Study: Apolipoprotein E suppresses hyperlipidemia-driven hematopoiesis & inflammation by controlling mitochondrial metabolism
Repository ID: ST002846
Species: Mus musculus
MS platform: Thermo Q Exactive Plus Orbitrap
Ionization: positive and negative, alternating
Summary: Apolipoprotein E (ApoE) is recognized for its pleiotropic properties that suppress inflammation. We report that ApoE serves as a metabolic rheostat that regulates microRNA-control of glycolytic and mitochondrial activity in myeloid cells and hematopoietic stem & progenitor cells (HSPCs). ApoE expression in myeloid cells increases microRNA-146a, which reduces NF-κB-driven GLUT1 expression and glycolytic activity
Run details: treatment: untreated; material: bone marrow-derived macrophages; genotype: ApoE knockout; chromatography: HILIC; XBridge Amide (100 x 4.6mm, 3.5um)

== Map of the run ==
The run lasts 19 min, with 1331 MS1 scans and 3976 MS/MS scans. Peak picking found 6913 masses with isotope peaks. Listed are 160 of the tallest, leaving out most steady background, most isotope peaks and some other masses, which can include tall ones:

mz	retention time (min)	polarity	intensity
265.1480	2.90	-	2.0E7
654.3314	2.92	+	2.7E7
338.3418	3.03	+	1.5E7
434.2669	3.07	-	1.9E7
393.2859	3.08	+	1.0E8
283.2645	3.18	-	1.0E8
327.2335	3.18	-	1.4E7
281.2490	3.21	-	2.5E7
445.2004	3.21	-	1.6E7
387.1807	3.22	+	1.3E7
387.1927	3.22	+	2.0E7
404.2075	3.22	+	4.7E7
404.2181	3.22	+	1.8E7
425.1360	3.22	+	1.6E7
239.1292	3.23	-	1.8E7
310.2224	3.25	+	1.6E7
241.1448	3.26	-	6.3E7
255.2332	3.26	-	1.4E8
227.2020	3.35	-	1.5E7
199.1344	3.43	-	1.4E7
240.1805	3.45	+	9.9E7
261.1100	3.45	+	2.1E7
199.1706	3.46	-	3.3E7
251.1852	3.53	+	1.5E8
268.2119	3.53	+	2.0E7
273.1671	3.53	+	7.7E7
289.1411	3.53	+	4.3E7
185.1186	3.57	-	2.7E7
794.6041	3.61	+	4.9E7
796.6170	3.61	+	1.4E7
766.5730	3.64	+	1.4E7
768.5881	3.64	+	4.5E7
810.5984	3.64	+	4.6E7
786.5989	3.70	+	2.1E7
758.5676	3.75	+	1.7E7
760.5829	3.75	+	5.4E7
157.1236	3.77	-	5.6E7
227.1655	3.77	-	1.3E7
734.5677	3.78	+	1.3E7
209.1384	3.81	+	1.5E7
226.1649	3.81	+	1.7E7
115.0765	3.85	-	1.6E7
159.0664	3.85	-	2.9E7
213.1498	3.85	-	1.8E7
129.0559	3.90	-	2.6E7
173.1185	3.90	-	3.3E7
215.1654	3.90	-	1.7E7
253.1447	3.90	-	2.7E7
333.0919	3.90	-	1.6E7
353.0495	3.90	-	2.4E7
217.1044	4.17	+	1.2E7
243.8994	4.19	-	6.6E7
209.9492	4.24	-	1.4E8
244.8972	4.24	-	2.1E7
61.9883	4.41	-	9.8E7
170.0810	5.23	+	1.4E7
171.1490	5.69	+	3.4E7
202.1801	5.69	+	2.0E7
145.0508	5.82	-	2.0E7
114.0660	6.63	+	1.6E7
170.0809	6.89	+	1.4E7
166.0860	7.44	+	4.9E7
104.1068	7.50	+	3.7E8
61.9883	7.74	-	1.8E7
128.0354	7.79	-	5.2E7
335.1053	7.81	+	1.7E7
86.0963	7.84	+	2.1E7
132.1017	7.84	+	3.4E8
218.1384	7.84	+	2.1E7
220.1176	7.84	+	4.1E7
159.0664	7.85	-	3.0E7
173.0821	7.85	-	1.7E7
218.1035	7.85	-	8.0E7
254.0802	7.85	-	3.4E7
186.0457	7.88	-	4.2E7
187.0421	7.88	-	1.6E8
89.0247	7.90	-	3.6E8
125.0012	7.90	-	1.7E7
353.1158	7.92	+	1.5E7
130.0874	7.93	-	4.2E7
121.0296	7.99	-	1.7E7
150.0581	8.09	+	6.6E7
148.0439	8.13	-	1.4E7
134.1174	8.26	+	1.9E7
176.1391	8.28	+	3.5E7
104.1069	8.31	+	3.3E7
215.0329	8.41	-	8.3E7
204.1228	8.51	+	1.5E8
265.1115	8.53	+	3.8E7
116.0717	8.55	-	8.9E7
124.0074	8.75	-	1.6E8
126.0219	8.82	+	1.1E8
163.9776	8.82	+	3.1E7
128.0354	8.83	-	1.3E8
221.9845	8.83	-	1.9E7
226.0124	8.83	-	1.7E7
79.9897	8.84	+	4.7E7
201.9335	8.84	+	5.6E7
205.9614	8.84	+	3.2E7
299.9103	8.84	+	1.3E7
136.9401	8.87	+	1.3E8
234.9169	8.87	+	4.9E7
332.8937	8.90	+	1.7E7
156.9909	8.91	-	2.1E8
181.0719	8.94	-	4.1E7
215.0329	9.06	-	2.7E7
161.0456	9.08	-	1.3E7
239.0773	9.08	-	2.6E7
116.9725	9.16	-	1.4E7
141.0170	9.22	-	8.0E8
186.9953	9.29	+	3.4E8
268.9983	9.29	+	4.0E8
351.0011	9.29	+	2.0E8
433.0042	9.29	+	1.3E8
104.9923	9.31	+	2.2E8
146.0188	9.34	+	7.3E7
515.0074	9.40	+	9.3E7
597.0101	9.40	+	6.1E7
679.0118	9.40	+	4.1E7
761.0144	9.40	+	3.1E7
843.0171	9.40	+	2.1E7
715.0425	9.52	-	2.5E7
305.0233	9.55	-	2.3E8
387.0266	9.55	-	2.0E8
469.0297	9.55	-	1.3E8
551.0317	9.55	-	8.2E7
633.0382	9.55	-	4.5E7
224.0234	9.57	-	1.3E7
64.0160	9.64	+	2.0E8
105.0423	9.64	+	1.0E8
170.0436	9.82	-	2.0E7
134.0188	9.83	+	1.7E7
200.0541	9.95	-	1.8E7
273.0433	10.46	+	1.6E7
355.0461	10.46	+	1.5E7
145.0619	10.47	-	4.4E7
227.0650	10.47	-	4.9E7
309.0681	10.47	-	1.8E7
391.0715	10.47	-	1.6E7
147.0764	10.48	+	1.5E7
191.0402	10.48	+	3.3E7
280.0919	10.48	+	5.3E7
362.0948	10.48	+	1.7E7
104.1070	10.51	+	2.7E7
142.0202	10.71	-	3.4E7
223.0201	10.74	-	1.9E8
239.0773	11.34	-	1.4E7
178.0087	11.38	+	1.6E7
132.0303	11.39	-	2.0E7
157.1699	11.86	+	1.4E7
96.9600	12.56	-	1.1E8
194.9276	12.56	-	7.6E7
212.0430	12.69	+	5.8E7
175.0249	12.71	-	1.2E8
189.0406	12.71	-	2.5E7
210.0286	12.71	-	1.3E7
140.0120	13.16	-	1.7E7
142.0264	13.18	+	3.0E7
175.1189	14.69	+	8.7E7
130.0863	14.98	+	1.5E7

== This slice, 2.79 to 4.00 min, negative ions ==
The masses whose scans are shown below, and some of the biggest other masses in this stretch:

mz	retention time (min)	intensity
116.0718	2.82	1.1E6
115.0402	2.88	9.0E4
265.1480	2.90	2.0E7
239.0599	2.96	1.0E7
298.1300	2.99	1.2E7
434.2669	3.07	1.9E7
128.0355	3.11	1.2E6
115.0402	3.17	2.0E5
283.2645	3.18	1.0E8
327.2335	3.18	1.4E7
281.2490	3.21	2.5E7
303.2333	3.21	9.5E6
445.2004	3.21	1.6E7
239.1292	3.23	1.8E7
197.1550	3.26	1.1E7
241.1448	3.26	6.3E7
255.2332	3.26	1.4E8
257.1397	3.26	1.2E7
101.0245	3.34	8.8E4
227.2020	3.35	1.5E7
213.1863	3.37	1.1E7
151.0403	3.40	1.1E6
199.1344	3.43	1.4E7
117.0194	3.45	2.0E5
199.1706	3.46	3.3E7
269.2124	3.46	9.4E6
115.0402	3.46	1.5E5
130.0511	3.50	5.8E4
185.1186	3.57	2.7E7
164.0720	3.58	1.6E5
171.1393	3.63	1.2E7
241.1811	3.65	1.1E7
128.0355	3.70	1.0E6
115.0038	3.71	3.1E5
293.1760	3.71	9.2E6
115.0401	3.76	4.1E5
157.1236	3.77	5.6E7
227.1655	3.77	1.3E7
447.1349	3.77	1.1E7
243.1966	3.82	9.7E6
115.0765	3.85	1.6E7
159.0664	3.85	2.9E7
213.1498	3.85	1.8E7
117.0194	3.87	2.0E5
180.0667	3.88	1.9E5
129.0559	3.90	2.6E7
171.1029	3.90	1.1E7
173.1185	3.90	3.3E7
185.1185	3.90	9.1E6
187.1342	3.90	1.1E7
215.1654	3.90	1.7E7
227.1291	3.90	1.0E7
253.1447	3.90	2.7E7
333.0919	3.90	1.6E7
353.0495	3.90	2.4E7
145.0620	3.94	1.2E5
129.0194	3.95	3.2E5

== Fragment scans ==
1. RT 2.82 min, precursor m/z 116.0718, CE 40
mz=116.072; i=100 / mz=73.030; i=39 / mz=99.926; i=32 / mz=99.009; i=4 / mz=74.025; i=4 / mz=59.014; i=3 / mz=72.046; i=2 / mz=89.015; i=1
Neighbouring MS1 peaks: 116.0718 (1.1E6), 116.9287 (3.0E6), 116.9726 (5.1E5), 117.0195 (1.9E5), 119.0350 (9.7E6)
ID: Composition C5H10NO2-; not identified further. Class: Carboxylic acids and derivatives.
Peaks:
116.072 = C5H10NO2- precursor
74.025 = C2H4NO2- loss of C3H6
73.030 = C3H5O2- loss of C2H5N
72.046 = C3H6NO- loss of C2H4O
59.014 = C2H3O2- loss of C3H7N

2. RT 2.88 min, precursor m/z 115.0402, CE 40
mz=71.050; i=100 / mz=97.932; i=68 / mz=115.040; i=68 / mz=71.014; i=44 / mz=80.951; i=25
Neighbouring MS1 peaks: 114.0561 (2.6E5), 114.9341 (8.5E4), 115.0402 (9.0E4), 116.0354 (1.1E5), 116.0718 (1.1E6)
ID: C5H7O3-; most likely C5H8O3 as [M-H]-. No structure assigned.
Peaks:
115.040 = C5H7O3- precursor
71.050 = C4H7O- loss of CO2
71.014 = C3H3O2- loss of C2H4O
Candidates for C5H8O3 [M-H]-, with the chance of each:
Levulinic acid, CC(=O)CCC(=O)O: 0.30
4-hydroxypent-2-enoic acid, CC(O)C=CC(=O)O: 0.06
4-hydroxypent-3-enoic acid, CC(O)=CCC(=O)O: 0.04
none of these: 0.60

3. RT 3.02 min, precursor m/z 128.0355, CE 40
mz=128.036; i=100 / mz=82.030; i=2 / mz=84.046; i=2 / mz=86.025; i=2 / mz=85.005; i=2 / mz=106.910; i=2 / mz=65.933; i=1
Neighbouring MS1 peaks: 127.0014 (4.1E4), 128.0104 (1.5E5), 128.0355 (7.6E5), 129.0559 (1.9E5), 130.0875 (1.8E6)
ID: Composition C5H6NO3-; not identified further.
Peaks:
128.036 = C5H6NO3- precursor
86.025 = C3H4NO2- loss of C2H2O
84.046 = C4H6NO- loss of CO2
82.030 = C4H4NO- loss of CH2O2

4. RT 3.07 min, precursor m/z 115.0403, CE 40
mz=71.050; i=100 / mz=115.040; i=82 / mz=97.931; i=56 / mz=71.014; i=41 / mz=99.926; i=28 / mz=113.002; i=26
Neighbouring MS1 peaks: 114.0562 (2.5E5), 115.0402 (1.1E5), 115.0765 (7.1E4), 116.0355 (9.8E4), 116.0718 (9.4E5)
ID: C5H7O3-; most likely C5H8O3 as [M-H]-. No structure assigned.
Peaks:
115.040 = C5H7O3- precursor
71.050 = C4H7O- loss of CO2
71.014 = C3H3O2- loss of C2H4O
Candidates for C5H8O3 [M-H]-, with the chance of each:
Levulinic acid, CC(=O)CCC(=O)O: 0.36
3-Oxopentanoic acid, CCC(=O)CC(=O)O: 0.05
none of these: 0.59

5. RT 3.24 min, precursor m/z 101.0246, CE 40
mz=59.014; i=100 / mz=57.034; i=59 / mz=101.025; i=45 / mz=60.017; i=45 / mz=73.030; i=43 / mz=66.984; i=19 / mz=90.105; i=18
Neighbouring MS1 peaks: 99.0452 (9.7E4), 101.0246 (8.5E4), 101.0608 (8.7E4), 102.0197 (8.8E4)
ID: Composition C4H5O3-; not identified further.
Peaks:
101.025 = C4H5O3- precursor
73.030 = C3H5O2- loss of CO
59.014 = C2H3O2- loss of C2H2O
57.034 = C3H5O- loss of CO2

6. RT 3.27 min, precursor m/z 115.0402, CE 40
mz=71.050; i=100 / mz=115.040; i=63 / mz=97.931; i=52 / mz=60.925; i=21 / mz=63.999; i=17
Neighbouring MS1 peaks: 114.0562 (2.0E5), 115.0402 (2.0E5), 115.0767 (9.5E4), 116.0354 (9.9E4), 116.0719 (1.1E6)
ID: C5H7O3-; most likely C5H8O3 as [M-H]-. No structure assigned.
Peaks:
115.040 = C5H7O3- precursor
71.050 = C4H7O- loss of CO2

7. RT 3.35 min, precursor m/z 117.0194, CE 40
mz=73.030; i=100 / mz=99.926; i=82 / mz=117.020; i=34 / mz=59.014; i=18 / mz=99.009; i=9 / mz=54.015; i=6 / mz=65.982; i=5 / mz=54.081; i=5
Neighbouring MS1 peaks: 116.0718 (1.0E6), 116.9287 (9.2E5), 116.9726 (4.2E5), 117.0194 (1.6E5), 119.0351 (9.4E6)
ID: Composition C4H5O4-; not identified further.
Peaks:
117.020 = C4H5O4- precursor
99.009 = C4H3O3- loss of H2O
73.030 = C3H5O2- loss of CO2
59.014 = C2H3O2- loss of C2H2O2

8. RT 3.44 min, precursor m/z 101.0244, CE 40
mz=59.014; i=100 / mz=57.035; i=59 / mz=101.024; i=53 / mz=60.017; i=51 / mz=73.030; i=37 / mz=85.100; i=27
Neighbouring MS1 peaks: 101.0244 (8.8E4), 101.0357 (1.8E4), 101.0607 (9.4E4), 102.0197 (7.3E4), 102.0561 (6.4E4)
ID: Composition C4H5O3-; not identified further.
Peaks:
101.024 = C4H5O3- precursor
73.030 = C3H5O2- loss of CO
59.014 = C2H3O2- loss of C2H2O
57.035 = C3H5O- loss of CO2

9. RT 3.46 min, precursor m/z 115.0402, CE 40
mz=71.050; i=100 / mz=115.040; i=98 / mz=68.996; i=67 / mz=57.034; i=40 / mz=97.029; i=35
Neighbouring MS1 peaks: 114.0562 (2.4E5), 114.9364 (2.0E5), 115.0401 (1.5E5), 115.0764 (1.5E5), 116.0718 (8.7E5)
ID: C5H7O3-; most likely C5H8O3 as [M-H]-. No structure assigned.
Peaks:
115.040 = C5H7O3- precursor
97.029 = C5H5O2- loss of H2O
71.050 = C4H7O- loss of CO2
57.034 = C3H5O- loss of C2H2O2
Candidates for C5H8O3 [M-H]-, with the chance of each:
Levulinic acid, CC(=O)CCC(=O)O: 0.41
5-oxopentanoate, O=CCCCC(=O)O: 0.08
2-(2-methyloxiran-2-yl)acetic acid, CC1(CC(=O)O)CO1 (in silico): 0.03
none of these: 0.48

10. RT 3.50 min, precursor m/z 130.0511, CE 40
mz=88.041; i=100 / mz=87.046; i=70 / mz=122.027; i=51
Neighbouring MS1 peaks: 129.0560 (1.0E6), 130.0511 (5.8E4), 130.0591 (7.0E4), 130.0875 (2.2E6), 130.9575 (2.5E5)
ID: Composition C5H8NO3-; not identified further.
Peaks:
88.041 = C3H6NO2- loss of C2H2O
87.046 = C4H7O2- loss of HNCO

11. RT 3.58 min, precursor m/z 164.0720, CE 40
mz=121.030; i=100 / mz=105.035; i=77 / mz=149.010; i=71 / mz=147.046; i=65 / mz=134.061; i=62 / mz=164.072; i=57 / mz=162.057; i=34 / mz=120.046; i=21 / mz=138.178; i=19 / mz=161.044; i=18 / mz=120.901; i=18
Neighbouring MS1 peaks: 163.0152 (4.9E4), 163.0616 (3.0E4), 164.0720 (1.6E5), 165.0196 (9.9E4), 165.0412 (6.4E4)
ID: C9H10NO2-; most likely C9H11NO2 as [M-H]-. No structure assigned.
Peaks:
164.072 = C9H10NO2- precursor
147.046 = C9H7O2- loss of NH3
134.061 = C8H8NO- loss of CH2O
121.030 = C7H5O2- loss of C2H5N
120.046 = C7H6NO- loss of C2H4O
105.035 = C7H5O- loss of C2H5NO
Candidates for C9H11NO2 [M-H]-, with the chance of each:
N-(2-Hydroxyethyl)benzamide, O=C(NCCO)c1ccccc1: 0.36
Phenylalanine, NC(Cc1ccccc1)C(=O)O: 0.05
none of these: 0.59

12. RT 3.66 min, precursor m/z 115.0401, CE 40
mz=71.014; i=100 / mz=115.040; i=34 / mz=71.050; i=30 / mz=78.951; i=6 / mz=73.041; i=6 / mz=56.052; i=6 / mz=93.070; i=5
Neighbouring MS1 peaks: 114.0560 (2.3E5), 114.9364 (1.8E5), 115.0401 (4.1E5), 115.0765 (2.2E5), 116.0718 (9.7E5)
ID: C5H7O3-; most likely C5H8O3 as [M-H]-. No structure assigned.
Peaks:
115.040 = C5H7O3- precursor
71.050 = C4H7O- loss of CO2
71.014 = C3H3O2- loss of C2H4O
Candidates for C5H8O3 [M-H]-, with the chance of each:
4-methyloxetane-2-carboxylic acid, CC1CC(C(=O)O)O1: 0.07
2-Oxopentanoic acid, CCCC(=O)C(=O)O: 0.07
4-hydroxy-3-methylbut-2-enoic acid, CC(=CC(=O)O)CO: 0.05
none of these: 0.81

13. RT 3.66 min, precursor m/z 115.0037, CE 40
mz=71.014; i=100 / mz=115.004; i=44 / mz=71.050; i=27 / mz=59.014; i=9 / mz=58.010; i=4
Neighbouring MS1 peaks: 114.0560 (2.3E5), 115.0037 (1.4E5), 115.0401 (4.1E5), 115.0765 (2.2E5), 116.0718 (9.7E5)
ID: Composition C4H3O4-; not identified further.
Peaks:
115.004 = C4H3O4- precursor
71.014 = C3H3O2- loss of CO2
59.014 = C2H3O2- loss of C2O2

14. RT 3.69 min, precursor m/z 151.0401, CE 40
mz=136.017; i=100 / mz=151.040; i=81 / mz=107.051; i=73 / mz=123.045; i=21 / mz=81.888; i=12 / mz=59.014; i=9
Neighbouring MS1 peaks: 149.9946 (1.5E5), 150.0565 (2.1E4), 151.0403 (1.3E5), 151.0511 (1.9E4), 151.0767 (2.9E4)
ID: C8H7O3-; most likely C8H8O3 as [M-H]-. No structure assigned.
Peaks:
151.040 = C8H7O3- precursor
136.017 = C7H4O3-•
123.045 = C7H7O2- loss of CO
107.051 = C7H7O- loss of CO2
59.014 = C2H3O2- loss of C6H4O
Candidates for C8H8O3 [M-H]-, with the chance of each:
COC1=CC(=CO)C=CC1=O: 0.21
Ortho-Vanillin, COc1cccc(C=O)c1O: 0.07
3-Methoxytropolone, COc1ccccc(O)c1=O: 0.04
2-Hydroxy-5-methoxybenzaldehyde, COc1ccc(O)c(C=O)c1: 0.04
none of these: 0.64

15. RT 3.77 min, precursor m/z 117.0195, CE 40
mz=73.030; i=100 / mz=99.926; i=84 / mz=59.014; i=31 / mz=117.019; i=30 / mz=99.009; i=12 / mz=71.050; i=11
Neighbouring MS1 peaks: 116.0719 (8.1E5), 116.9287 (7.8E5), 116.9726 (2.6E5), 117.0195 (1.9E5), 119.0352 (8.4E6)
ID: Composition C4H5O4-; not identified further.
Peaks:
117.019 = C4H5O4- precursor
99.009 = C4H3O3- loss of H2O
73.030 = C3H5O2- loss of CO2
59.014 = C2H3O2- loss of C2H2O2

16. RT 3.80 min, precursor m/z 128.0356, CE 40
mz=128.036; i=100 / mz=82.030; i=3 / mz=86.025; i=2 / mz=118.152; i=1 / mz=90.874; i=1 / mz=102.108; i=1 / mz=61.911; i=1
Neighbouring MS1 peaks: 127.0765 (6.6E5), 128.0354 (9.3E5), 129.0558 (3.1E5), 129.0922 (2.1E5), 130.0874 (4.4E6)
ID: Composition C5H6NO3-; not identified further.
Peaks:
128.036 = C5H6NO3- precursor
86.025 = C3H4NO2- loss of C2H2O
82.030 = C4H4NO- loss of CH2O2

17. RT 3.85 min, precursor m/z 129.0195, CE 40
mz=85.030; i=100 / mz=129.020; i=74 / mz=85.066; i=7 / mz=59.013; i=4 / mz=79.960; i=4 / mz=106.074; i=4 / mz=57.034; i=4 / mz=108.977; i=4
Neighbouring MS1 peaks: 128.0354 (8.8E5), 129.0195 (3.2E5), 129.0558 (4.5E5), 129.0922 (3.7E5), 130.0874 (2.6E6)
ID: C5H5O4-; most likely C5H6O4 as [M-H]-. No structure assigned.
Peaks:
129.020 = C5H5O4- precursor
85.030 = C4H5O2- loss of CO2
59.013 = C2H3O2- loss of C3H2O2
Candidates for C5H6O4 [M-H]-, with the chance of each:
Itaconic acid, C=C(CC(=O)O)C(=O)O: 0.20
3-hydroxy-4-oxopent-2-enoic acid, CC(=O)C(O)=CC(=O)O: 0.04
none of these: 0.76

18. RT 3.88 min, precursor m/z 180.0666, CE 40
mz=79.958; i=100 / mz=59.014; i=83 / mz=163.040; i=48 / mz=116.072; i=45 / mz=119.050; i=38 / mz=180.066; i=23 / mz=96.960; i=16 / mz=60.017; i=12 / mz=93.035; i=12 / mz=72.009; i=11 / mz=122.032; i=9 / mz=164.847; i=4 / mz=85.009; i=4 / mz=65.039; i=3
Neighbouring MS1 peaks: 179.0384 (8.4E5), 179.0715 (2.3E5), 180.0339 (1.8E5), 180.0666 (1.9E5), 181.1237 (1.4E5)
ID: C9H10NO3-; most likely C9H11NO3 as [M-H]-. No structure assigned. The spectrum may be mixed.
Peaks:
180.066 = C9H10NO3- precursor
163.040 = C9H7O3- loss of NH3
119.050 = C8H7O- loss of CH3NO2
93.035 = C6H5O- loss of C3H5NO2
72.009 = C2H2NO2-
59.014 = C2H3O2-

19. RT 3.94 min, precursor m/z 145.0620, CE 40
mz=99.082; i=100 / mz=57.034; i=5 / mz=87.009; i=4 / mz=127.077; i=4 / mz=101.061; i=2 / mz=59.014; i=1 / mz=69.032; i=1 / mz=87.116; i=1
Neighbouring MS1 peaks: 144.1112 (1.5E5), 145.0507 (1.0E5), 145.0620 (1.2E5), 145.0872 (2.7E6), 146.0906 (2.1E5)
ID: Ion formula probably C5H9N2O3-. Some main peaks are unassigned, so the spectrum may be mixed. The spectrum may be mixed.

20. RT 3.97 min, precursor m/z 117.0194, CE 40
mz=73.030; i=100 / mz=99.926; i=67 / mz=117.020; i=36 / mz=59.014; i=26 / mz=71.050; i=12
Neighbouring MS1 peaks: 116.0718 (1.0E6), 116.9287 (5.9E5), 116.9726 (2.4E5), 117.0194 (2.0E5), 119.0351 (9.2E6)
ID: Composition C4H5O4-; not identified further.
Peaks:
117.020 = C4H5O4- precursor
73.030 = C3H5O2- loss of CO2
59.014 = C2H3O2- loss of C2H2O2

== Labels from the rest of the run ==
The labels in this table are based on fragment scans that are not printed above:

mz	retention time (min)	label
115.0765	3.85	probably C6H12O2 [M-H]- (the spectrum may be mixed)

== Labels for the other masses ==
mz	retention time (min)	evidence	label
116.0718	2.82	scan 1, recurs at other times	C5H10NO2- (perhaps background, or a peak's tail)
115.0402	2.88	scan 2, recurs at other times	probably C5H8O3 [M-H]- (perhaps background, or a peak's tail)
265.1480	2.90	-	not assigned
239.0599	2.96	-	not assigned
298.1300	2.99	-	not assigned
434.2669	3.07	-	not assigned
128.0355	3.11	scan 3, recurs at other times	C5H6NO3- (perhaps background, or a peak's tail)
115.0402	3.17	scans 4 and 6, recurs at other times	probably C5H8O3 [M-H]- (perhaps background, or a peak's tail)
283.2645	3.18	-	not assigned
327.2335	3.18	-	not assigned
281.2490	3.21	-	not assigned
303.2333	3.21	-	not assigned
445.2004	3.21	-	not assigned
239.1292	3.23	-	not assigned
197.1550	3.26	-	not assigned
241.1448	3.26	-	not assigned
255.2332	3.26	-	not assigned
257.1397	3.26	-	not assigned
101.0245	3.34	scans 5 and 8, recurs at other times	C4H5O3- (perhaps background, or a peak's tail)
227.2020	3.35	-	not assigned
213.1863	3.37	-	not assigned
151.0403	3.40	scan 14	probably C8H8O3 [M-H]-
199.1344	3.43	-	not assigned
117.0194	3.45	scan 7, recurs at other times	C4H5O4- (perhaps background, or a peak's tail)
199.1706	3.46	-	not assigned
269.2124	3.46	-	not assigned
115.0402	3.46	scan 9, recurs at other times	probably C5H8O3 [M-H]- (perhaps background, or a peak's tail)
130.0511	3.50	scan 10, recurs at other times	C5H8NO3- (perhaps background, or a peak's tail)
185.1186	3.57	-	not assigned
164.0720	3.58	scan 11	probably C9H11NO2 [M-H]-
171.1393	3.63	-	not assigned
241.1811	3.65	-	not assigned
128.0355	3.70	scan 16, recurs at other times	C5H6NO3- (perhaps background, or a peak's tail)
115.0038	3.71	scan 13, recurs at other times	C4H3O4- (perhaps background, or a peak's tail)
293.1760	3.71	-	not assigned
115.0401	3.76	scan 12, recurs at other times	probably C5H8O3 [M-H]- (perhaps background, or a peak's tail)
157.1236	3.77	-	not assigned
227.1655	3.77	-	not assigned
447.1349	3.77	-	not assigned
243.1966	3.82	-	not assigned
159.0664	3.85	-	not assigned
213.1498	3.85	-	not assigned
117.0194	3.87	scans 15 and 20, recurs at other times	C4H5O4- (perhaps background, or a peak's tail)
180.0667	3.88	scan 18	probably C9H11NO3 [M-H]- (the spectrum may be mixed)
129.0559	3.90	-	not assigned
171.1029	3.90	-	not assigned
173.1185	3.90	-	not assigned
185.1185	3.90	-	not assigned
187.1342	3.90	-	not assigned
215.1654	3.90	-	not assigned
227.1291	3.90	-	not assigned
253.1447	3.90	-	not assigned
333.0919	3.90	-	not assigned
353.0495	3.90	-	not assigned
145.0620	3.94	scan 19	tentatively C5H9N2O3- (the spectrum may be mixed)
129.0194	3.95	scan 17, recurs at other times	probably C5H6O4 [M-H]- (perhaps background, or a peak's tail)